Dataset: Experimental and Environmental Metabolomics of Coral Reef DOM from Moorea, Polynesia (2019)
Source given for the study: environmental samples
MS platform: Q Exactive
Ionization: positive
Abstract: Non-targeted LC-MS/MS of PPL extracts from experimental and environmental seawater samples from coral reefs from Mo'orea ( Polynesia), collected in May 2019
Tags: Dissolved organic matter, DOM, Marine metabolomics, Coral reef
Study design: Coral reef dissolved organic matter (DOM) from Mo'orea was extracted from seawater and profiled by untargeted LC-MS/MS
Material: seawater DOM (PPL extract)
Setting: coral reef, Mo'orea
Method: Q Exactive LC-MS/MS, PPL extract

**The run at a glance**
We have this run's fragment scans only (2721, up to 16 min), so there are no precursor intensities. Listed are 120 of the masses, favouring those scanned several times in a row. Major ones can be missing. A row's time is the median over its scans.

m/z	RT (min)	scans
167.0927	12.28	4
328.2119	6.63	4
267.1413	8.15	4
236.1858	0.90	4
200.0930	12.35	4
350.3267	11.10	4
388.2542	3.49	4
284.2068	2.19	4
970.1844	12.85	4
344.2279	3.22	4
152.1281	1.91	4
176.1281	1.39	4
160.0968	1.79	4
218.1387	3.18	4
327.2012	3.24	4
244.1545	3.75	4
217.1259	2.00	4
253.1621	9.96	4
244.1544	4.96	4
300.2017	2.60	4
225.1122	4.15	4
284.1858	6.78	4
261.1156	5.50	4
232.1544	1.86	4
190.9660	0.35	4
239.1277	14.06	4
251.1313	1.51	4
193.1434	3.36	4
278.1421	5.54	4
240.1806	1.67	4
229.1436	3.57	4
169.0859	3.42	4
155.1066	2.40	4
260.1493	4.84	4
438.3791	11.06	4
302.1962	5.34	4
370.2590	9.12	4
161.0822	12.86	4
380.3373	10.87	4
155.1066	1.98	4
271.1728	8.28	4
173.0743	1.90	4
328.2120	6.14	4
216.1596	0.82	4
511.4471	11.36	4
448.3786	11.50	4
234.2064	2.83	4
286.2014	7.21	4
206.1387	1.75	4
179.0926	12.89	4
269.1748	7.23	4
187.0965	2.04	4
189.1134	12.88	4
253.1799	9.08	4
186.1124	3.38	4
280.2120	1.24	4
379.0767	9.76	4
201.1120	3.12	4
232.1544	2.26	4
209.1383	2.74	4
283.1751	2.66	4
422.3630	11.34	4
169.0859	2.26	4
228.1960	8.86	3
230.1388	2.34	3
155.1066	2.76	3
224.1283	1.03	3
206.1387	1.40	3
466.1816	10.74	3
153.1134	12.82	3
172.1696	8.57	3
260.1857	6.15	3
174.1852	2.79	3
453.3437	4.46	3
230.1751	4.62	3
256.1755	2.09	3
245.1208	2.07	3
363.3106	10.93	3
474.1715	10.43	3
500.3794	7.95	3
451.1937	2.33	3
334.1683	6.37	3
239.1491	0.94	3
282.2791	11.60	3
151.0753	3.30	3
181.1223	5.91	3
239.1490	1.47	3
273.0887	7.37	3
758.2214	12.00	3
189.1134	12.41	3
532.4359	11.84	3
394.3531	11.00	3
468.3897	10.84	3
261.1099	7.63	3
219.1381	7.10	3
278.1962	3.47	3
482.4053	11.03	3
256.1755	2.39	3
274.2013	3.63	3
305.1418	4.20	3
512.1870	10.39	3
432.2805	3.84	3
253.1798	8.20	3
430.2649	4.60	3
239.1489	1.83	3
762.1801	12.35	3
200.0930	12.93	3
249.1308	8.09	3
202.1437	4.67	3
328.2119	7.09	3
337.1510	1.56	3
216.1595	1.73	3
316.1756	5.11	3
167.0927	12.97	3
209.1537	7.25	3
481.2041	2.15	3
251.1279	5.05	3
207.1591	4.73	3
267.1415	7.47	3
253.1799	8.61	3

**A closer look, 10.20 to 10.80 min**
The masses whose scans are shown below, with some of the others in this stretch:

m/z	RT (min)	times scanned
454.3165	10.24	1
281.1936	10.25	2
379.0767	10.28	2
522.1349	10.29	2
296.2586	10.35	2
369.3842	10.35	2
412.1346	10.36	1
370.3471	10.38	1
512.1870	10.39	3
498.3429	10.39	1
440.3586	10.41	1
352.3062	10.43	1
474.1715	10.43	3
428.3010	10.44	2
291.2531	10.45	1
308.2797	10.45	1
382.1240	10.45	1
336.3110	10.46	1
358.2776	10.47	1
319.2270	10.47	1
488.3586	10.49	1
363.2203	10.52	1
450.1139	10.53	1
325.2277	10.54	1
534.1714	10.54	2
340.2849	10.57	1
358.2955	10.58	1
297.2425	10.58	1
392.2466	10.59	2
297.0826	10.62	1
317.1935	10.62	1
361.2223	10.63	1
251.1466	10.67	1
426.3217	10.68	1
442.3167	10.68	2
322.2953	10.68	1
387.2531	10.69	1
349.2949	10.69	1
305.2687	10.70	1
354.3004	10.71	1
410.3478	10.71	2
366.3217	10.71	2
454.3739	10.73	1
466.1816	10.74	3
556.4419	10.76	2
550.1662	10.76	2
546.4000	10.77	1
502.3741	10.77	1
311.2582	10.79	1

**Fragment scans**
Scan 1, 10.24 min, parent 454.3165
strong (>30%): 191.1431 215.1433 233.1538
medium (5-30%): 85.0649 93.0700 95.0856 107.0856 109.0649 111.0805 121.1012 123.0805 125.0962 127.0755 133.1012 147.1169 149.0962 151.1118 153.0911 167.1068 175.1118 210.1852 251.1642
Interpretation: The ion is C25H44NO6+.
Assigned peaks: 85.0649: C5H9O+ | 93.0700: C7H9+ | 95.0856: C7H11+ | 107.0856: C8H11+ | 109.0649: C7H9O+ | 111.0805: C7H11O+ | 125.0962: C8H13O+ | 127.0755: C7H11O2+ | 147.1169: C11H15+ | 149.0962: C10H13O+ | 151.1118: C10H15O+ | 153.0911: C9H13O2+ | 167.1068: C10H15O2+ | 175.1118: C12H15O+ | 191.1431: C13H19O+ | 210.1852: C13H24NO+ | 215.1433: C15H19O+ | 233.1538: C15H21O2+ | 251.1642: C15H23O3+

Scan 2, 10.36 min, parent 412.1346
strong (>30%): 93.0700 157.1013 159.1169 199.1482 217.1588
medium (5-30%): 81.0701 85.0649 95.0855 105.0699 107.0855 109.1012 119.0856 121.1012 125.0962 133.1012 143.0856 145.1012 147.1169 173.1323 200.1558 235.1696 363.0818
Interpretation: Small ions: 173.1323 C13H17+, 159.1169 C12H15+, 157.1013 C12H13+, 147.1169 C11H15+, 145.1012 C11H13+, 143.0856 C11H11+, 125.0962 C8H13O+, 119.0856 C9H11+, 109.1012 C8H13+, 107.0855 C8H11+, 105.0699 C8H9+, 95.0855 C7H11+, 93.0700 C7H9+, 85.0649 C5H9O+, 81.0701 C6H9+. Tentative formulas, best first: C17H22N3O9+, score 0.18. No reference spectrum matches.

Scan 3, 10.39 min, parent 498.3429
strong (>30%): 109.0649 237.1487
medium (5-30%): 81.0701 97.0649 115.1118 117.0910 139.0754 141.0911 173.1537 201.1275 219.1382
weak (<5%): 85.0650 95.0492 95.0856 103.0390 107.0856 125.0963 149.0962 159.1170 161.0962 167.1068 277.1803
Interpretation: The ion is C27H48NO7+.
Assigned peaks: 81.0701: C6H9+ | 85.0650: C5H9O+ | 95.0492: C6H7O+ | 97.0649: C6H9O+ | 107.0856: C8H11+ | 109.0649: C7H9O+ | 115.1118: C7H15O+ | 117.0910: C6H13O2+ | 139.0754: C8H11O2+ | 141.0911: C8H13O2+ | 167.1068: C10H15O2+ | 173.1537: C10H21O2+ | 201.1275: C14H17O+ | 219.1382: C14H19O2+ | 237.1487: C14H21O3+

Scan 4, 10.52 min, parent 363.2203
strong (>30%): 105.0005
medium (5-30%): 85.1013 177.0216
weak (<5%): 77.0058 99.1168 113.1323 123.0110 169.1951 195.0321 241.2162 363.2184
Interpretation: Likely formula C18H34O5S ([M+H]+, ion C18H35O5S+). Class: Carboxylic acids and derivatives.
Assigned peaks: 85.1013: C6H13+ | 105.0005: C3H5O2S+ | 177.0216: C6H9O4S+ | 363.2184: precursor
Possible structures for C18H34O5S [M+H]+ (probability): CCCCCCCCCCCCOC(=O)CCS(=O)CCC(=O)O (in silico), p=0.12 | other, p=0.88

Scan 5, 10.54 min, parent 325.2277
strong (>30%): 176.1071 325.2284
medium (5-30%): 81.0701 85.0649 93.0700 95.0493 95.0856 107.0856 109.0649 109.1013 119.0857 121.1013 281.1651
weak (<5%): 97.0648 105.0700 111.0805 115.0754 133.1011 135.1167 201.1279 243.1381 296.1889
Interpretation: The ion is C21H29N2O+. Class: Benzene and substituted derivatives.
Assigned peaks: 81.0701: C6H9+ | 85.0649: C5H9O+ | 93.0700: C7H9+ | 95.0493: C6H7O+ | 95.0856: C7H11+ | 97.0648: C6H9O+ | 105.0700: C8H9+ | 107.0856: C8H11+ | 109.0649: C7H9O+ | 109.1013: C8H13+ | 111.0805: C7H11O+ | 119.0857: C9H11+ | 135.1167: C10H15+ | 176.1071: C11H14NO+ | 201.1279: C14H17O+ | 281.1651: C18H21N2O+ | 325.2284: precursor

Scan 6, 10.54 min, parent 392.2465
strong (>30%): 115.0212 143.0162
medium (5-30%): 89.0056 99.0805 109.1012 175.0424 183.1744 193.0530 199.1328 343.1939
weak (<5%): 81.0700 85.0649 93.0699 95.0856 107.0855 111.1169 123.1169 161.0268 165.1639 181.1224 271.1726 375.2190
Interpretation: The ion is C19H38NO5S+.
Assigned peaks: 89.0056: C3H5OS+ | 95.0856: C7H11+ | 99.0805: C6H11O+ | 109.1012: C8H13+ | 115.0212: C5H7OS+ | 143.0162: C6H7O2S+ | 161.0268: C6H9O3S+ | 175.0424: C7H11O3S+ | 181.1224: C11H17O2+ | 183.1744: C12H23O+ | 193.0530: C7H13O4S+ | 199.1328: C11H19O3+ | 343.1939: C18H31O4S+

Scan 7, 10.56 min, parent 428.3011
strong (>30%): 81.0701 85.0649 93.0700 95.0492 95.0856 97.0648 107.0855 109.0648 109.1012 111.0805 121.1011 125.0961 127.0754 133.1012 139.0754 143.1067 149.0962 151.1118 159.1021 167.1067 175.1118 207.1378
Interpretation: The ion is C23H42NO6+.
Assigned peaks: 81.0701: C6H9+ | 85.0649: C5H9O+ | 93.0700: C7H9+ | 95.0492: C6H7O+ | 95.0856: C7H11+ | 97.0648: C6H9O+ | 107.0855: C8H11+ | 109.0648: C7H9O+ | 109.1012: C8H13+ | 111.0805: C7H11O+ | 125.0961: C8H13O+ | 127.0754: C7H11O2+ | 139.0754: C8H11O2+ | 143.1067: C8H15O2+ | 149.0962: C10H13O+ | 151.1118: C10H15O+ | 159.1021: C8H15O3+ | 167.1067: C10H15O2+ | 175.1118: C12H15O+ | 207.1378: C13H19O2+

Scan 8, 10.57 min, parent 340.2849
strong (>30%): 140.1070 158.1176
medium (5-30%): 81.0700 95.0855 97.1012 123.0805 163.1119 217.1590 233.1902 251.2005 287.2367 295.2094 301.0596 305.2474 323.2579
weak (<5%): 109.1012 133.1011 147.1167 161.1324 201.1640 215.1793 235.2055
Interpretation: The ion is C20H38NO3+.
Assigned peaks: 81.0700: C6H9+ | 95.0855: C7H11+ | 97.1012: C7H13+ | 140.1070: C8H14NO+ | 158.1176: C8H16NO2+ | 163.1119: C11H15O+ | 251.2005: C16H27O2+ | 287.2367: C20H31O+ | 305.2474: C20H33O2+ | 323.2579: C20H35O3+

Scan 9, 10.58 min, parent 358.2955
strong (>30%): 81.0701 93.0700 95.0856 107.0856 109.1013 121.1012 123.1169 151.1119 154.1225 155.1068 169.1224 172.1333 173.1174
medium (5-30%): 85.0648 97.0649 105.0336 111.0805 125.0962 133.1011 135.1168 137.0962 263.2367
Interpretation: Best ion formula, uncertain: C20H40NO4+.
Assigned peaks: 81.0701: C6H9+ | 85.0648: C5H9O+ | 93.0700: C7H9+ | 95.0856: C7H11+ | 97.0649: C6H9O+ | 105.0336: C7H5O+ | 107.0856: C8H11+ | 109.1013: C8H13+ | 111.0805: C7H11O+ | 123.1169: C9H15+ | 125.0962: C8H13O+ | 135.1168: C10H15+ | 137.0962: C9H13O+ | 151.1119: C10H15O+ | 154.1225: C9H16NO+ | 155.1068: C9H15O2+ | 169.1224: C10H17O2+ | 172.1333: C9H18NO2+ | 173.1174: C9H17O3+ | 263.2367: C18H31O+

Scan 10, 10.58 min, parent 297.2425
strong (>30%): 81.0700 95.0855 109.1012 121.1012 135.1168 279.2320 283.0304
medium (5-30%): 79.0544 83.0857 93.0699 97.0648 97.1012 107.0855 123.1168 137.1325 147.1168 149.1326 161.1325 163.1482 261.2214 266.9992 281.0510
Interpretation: The ion is C18H33O3+.
Assigned peaks: 79.0544: C6H7+ | 81.0700: C6H9+ | 83.0857: C6H11+ | 93.0699: C7H9+ | 95.0855: C7H11+ | 97.0648: C6H9O+ | 97.1012: C7H13+ | 107.0855: C8H11+ | 109.1012: C8H13+ | 123.1168: C9H15+ | 135.1168: C10H15+ | 137.1325: C10H17+ | 147.1168: C11H15+ | 149.1326: C11H17+ | 161.1325: C12H17+ | 163.1482: C12H19+ | 261.2214: C18H29O+ | 279.2320: C18H31O2+

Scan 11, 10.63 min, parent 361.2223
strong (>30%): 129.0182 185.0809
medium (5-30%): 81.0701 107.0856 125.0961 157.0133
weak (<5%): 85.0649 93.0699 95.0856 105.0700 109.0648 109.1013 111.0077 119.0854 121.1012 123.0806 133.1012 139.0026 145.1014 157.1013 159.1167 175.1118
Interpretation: [M+H]+ of C18H32O7: Tributyl citrate, CCCCOC(=O)CC(O)(CC(=O)OCCCC)C(=O)OCCCC, or an isomer much like it. Class: Carboxylic acids and derivatives.
Assigned peaks: 81.0701: C6H9+ | 85.0649: C5H9O+ | 93.0699: C7H9+ | 95.0856: C7H11+ | 105.0700: C8H9+ | 107.0856: C8H11+ | 109.0648: C7H9O+ | 111.0077: C5H3O3+ | 119.0854: C9H11+ | 125.0961: C8H13O+ | 129.0182: C5H5O4+ | 157.0133: C6H5O5+ | 157.1013: C12H13+ | 175.1118: C12H15O+ | 185.0809: C9H13O4+
Possible structures for C18H32O7 [M+H]+ (probability): Tributyl citrate, CCCCOC(=O)CC(O)(CC(=O)OCCCC)C(=O)OCCCC, p=0.28 | tris(2-methylpropyl) 2-hydroxypropane-1,2,3-tricarboxylate, CC(C)COC(=O)CC(O)(CC(=O)OCC(C)C)C(=O)OCC(C)C, p=0.04 | other, p=0.68

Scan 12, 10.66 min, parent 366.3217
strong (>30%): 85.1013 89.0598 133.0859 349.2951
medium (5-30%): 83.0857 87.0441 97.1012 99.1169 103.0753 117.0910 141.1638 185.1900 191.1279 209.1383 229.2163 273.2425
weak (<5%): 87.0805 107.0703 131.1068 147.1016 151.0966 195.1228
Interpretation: Likely formula C19H40O5 ([M+NH4]+, ion C19H44NO5+).
Assigned peaks: 83.0857: C6H11+ | 85.1013: C6H13+ | 87.0441: C4H7O2+ | 87.0805: C5H11O+ | 97.1012: C7H13+ | 99.1169: C7H15+ | 103.0753: C5H11O2+ | 107.0703: C4H11O3+ | 117.0910: C6H13O2+ | 131.1068: C7H15O2+ | 141.1638: C10H21+ | 147.1016: C7H15O3+ | 151.0966: C6H15O4+ | 185.1900: C12H25O+ | 191.1279: C9H19O4+ | 195.1228: C8H19O5+ | 209.1383: C9H21O5+ | 273.2425: C16H33O3+ | 349.2951: C19H41O5+

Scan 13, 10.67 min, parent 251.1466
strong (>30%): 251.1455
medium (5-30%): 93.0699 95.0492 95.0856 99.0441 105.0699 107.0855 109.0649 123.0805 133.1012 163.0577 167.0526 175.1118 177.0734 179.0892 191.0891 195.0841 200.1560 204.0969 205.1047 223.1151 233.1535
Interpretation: Best ion formula, uncertain: C15H23OS+.
Assigned peaks: 93.0699: C7H9+ | 95.0492: C6H7O+ | 95.0856: C7H11+ | 105.0699: C8H9+ | 107.0855: C8H11+ | 109.0649: C7H9O+ | 163.0577: C10H11S+ | 167.0526: C9H11OS+ | 175.1118: C12H15O+ | 177.0734: C11H13S+ | 179.0892: C11H15S+ | 191.0891: C12H15S+ | 195.0841: C11H15OS+ | 200.1560: C15H20+• | 204.0969: C13H16S+• | 205.1047: C13H17S+ | 223.1151: C13H19OS+ | 251.1455: precursor

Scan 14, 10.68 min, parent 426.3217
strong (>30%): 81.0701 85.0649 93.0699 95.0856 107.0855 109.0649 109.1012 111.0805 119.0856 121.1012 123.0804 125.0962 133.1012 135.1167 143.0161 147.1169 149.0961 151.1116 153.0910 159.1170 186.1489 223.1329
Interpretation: Best ion formula, uncertain: C24H44NO5+.
Assigned peaks: 81.0701: C6H9+ | 85.0649: C5H9O+ | 93.0699: C7H9+ | 95.0856: C7H11+ | 107.0855: C8H11+ | 109.0649: C7H9O+ | 109.1012: C8H13+ | 111.0805: C7H11O+ | 119.0856: C9H11+ | 125.0962: C8H13O+ | 135.1167: C10H15+ | 147.1169: C11H15+ | 149.0961: C10H13O+ | 151.1116: C10H15O+ | 153.0910: C9H13O2+ | 159.1170: C12H15+ | 186.1489: C10H20NO2+ | 223.1329: C13H19O3+

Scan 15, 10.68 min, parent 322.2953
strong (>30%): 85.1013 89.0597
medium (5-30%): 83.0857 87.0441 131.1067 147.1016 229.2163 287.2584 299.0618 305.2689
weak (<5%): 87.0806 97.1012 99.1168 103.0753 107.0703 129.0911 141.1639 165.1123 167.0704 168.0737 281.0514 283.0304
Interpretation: Likely formula C17H36O4 ([M+NH4]+, ion C17H40NO4+). Class: Organooxygen compounds.
Assigned peaks: 83.0857: C6H11+ | 85.1013: C6H13+ | 87.0441: C4H7O2+ | 131.1067: C7H15O2+ | 147.1016: C7H15O3+ | 229.2163: C14H29O2+ | 287.2584: C17H35O3+ | 305.2689: C17H37O4+
Possible structures for C17H36O4 [M+NH4]+ (probability): CCCCCCCCCCOCCOCCOCC(C)O (in silico), p=0.16 | other, p=0.84

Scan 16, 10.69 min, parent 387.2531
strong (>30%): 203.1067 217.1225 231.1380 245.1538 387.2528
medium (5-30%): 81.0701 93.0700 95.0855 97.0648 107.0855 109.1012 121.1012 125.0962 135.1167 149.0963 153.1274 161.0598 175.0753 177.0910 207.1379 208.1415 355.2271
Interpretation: The ion is C24H35O4+.
Assigned peaks: 81.0701: C6H9+ | 93.0700: C7H9+ | 95.0855: C7H11+ | 97.0648: C6H9O+ | 107.0855: C8H11+ | 109.1012: C8H13+ | 125.0962: C8H13O+ | 135.1167: C10H15+ | 149.0963: C10H13O+ | 153.1274: C10H17O+ | 161.0598: C10H9O2+ | 175.0753: C11H11O2+ | 177.0910: C11H13O2+ | 203.1067: C13H15O2+ | 207.1379: C13H19O2+ | 217.1225: C14H17O2+ | 231.1380: C15H19O2+ | 245.1538: C16H21O2+ | 355.2271: C23H31O3+ | 387.2528: precursor

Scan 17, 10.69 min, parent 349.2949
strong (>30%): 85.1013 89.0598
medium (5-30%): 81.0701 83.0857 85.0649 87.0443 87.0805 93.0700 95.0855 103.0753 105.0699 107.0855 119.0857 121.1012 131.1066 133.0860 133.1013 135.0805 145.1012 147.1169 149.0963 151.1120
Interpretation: Comes out with scan 12, and together they fit one molecule, C19H40O5, as [M+NH4]+ there and [M+H]+ here. So this ion is probably C19H41O5+.
Assigned peaks: 81.0701: C6H9+ | 83.0857: C6H11+ | 85.0649: C5H9O+ | 85.1013: C6H13+ | 87.0443: C4H7O2+ | 87.0805: C5H11O+ | 93.0700: C7H9+ | 95.0855: C7H11+ | 103.0753: C5H11O2+ | 105.0699: C8H9+ | 107.0855: C8H11+ | 119.0857: C9H11+ | 131.1066: C7H15O2+ | 135.0805: C9H11O+ | 145.1012: C11H13+ | 147.1169: C11H15+ | 149.0963: C10H13O+ | 151.1120: C10H15O+
Possible structures for C19H40O5 [M+H]+ (probability): 2-[2-[2-(2-undecoxyethoxy)ethoxy]ethoxy]ethanol, CCCCCCCCCCCOCCOCCOCCOCCO, p=0.11 | other, p=0.89

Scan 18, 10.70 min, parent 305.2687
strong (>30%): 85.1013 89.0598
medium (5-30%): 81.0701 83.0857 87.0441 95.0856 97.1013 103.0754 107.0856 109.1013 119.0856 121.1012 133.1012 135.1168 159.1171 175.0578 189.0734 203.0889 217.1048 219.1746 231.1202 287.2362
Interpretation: Elutes with scan 15, and the two masses fit one molecule, C17H36O4, as [M+NH4]+ there and [M+H]+ here. The ion is then C17H37O4+.
Assigned peaks: 81.0701: C6H9+ | 83.0857: C6H11+ | 85.1013: C6H13+ | 87.0441: C4H7O2+ | 95.0856: C7H11+ | 97.1013: C7H13+ | 103.0754: C5H11O2+ | 107.0856: C8H11+ | 109.1013: C8H13+ | 119.0856: C9H11+ | 135.1168: C10H15+

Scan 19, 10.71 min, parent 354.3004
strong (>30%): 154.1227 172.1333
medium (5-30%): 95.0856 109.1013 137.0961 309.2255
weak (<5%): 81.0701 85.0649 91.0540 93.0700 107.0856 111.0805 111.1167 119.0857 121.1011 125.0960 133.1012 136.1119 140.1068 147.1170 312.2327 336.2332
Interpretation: Level 3: related to the [M+H]+ ion of GABA-C12:0, CCCCCCCCCCCC(=O)NCCCC(=O)O, with +C5H8 (+68.0626 Da). Ion C21H40NO3+, neutral C21H39NO3. The scaffold is a hypothesis.
Assigned peaks: 81.0701: C6H9+ | 95.0856: C7H11+ | 109.1013: C8H13+ | 137.0961: C9H13O+ | 154.1227: C9H16NO+ | 172.1333: C9H18NO2+

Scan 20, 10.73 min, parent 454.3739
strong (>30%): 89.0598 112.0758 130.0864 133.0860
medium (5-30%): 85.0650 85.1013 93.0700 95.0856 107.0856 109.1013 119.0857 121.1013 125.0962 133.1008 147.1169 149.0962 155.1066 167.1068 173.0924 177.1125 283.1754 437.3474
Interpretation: The ion is C23H52NO7+.
Assigned peaks: 85.0650: C5H9O+ | 85.1013: C6H13+ | 89.0598: C4H9O2+ | 93.0700: C7H9+ | 95.0856: C7H11+ | 107.0856: C8H11+ | 109.1013: C8H13+ | 119.0857: C9H11+ | 125.0962: C8H13O+ | 147.1169: C11H15+ | 149.0962: C10H13O+ | 155.1066: C9H15O2+ | 167.1068: C10H15O2+ | 177.1125: C8H17O4+ | 283.1754: C12H27O7+ | 437.3474: C23H49O7+

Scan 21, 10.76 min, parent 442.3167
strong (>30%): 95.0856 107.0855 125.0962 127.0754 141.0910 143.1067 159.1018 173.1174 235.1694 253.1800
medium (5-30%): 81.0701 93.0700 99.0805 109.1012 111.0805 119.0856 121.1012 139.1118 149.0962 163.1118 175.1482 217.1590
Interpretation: The ion is C24H44NO6+.
Assigned peaks: 81.0701: C6H9+ | 93.0700: C7H9+ | 95.0856: C7H11+ | 99.0805: C6H11O+ | 107.0855: C8H11+ | 109.1012: C8H13+ | 111.0805: C7H11O+ | 119.0856: C9H11+ | 125.0962: C8H13O+ | 127.0754: C7H11O2+ | 139.1118: C9H15O+ | 141.0910: C8H13O2+ | 143.1067: C8H15O2+ | 149.0962: C10H13O+ | 159.1018: C8H15O3+ | 163.1118: C11H15O+ | 173.1174: C9H17O3+ | 175.1482: C13H19+ | 217.1590: C15H21O+ | 235.1694: C15H23O2+ | 253.1800: C15H25O3+

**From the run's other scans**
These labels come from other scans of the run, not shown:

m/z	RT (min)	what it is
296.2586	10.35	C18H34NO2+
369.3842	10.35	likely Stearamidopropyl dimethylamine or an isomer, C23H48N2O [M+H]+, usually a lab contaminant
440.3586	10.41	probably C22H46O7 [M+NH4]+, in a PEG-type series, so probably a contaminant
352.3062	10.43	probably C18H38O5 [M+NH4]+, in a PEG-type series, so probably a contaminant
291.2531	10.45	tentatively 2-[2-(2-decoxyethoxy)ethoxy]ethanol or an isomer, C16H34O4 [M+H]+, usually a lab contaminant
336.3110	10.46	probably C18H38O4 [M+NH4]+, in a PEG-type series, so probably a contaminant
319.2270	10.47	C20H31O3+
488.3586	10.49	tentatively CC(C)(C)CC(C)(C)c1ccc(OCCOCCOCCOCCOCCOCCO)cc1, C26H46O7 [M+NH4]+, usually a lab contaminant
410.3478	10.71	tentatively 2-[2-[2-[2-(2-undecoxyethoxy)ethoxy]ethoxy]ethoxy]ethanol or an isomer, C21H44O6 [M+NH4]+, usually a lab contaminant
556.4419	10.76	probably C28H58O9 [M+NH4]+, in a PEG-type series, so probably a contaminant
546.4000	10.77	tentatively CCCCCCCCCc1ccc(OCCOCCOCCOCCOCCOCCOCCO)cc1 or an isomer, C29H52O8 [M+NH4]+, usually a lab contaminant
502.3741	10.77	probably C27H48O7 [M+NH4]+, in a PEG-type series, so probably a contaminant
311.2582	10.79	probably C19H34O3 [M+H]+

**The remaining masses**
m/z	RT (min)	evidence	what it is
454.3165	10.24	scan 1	C25H44NO6+
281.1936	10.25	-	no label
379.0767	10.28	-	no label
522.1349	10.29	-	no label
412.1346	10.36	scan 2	no label
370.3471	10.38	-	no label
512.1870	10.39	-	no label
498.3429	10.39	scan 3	C27H48NO7+
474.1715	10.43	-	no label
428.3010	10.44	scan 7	C23H42NO6+
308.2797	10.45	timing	probably [M+NH4]+ of the molecule that gives 291.2531 (tentatively 2-[2-(2-decoxyethoxy)ethoxy]ethanol or an isomer), usually a lab contaminant
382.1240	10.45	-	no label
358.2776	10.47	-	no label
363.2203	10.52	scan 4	probably C18H34O5S [M+H]+
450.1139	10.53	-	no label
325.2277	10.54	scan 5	C21H29N2O+
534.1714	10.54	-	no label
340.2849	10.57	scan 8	C20H38NO3+
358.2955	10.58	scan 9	tentatively C20H40NO4+
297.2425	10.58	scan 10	C18H33O3+
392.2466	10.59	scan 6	C19H38NO5S+
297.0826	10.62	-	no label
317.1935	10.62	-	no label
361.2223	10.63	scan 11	Tributyl citrate or an isomer, C18H32O7 [M+H]+, usually a lab contaminant
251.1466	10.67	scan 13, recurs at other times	tentatively C15H23OS+ (perhaps background, or a peak's tail)
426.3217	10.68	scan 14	tentatively C24H44NO5+
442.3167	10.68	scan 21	C24H44NO6+
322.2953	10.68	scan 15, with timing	probably [M+NH4]+ of the molecule that gives 305.2687 (C17H36O4)
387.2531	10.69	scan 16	C24H35O4+
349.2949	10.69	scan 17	probably C19H40O5 [M+H]+
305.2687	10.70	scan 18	probably C17H36O4 [M+H]+
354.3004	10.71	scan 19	probably C21H39NO3 [M+H]+
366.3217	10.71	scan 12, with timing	probably [M+NH4]+ of the molecule that gives 349.2949 (C19H40O5)
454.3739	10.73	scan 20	C23H52NO7+, in a PEG-type series, so probably a contaminant
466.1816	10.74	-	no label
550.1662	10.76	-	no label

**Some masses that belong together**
- At 10.45 min, 2 masses probably come from one molecule, tentatively 2-[2-(2-decoxyethoxy)ethoxy]ethanol or an isomer (C16H34O4), usually a lab contaminant: 291.2531 [M+H]+ and 308.2797 [M+NH4]+.
- At 10.69 min, 2 masses probably come from one molecule, C19H40O5: 349.2949 [M+H]+ and 366.3217 [M+NH4]+.
- At 10.70 min, 2 masses probably come from one molecule, C17H36O4: 305.2687 [M+H]+ and 322.2953 [M+NH4]+.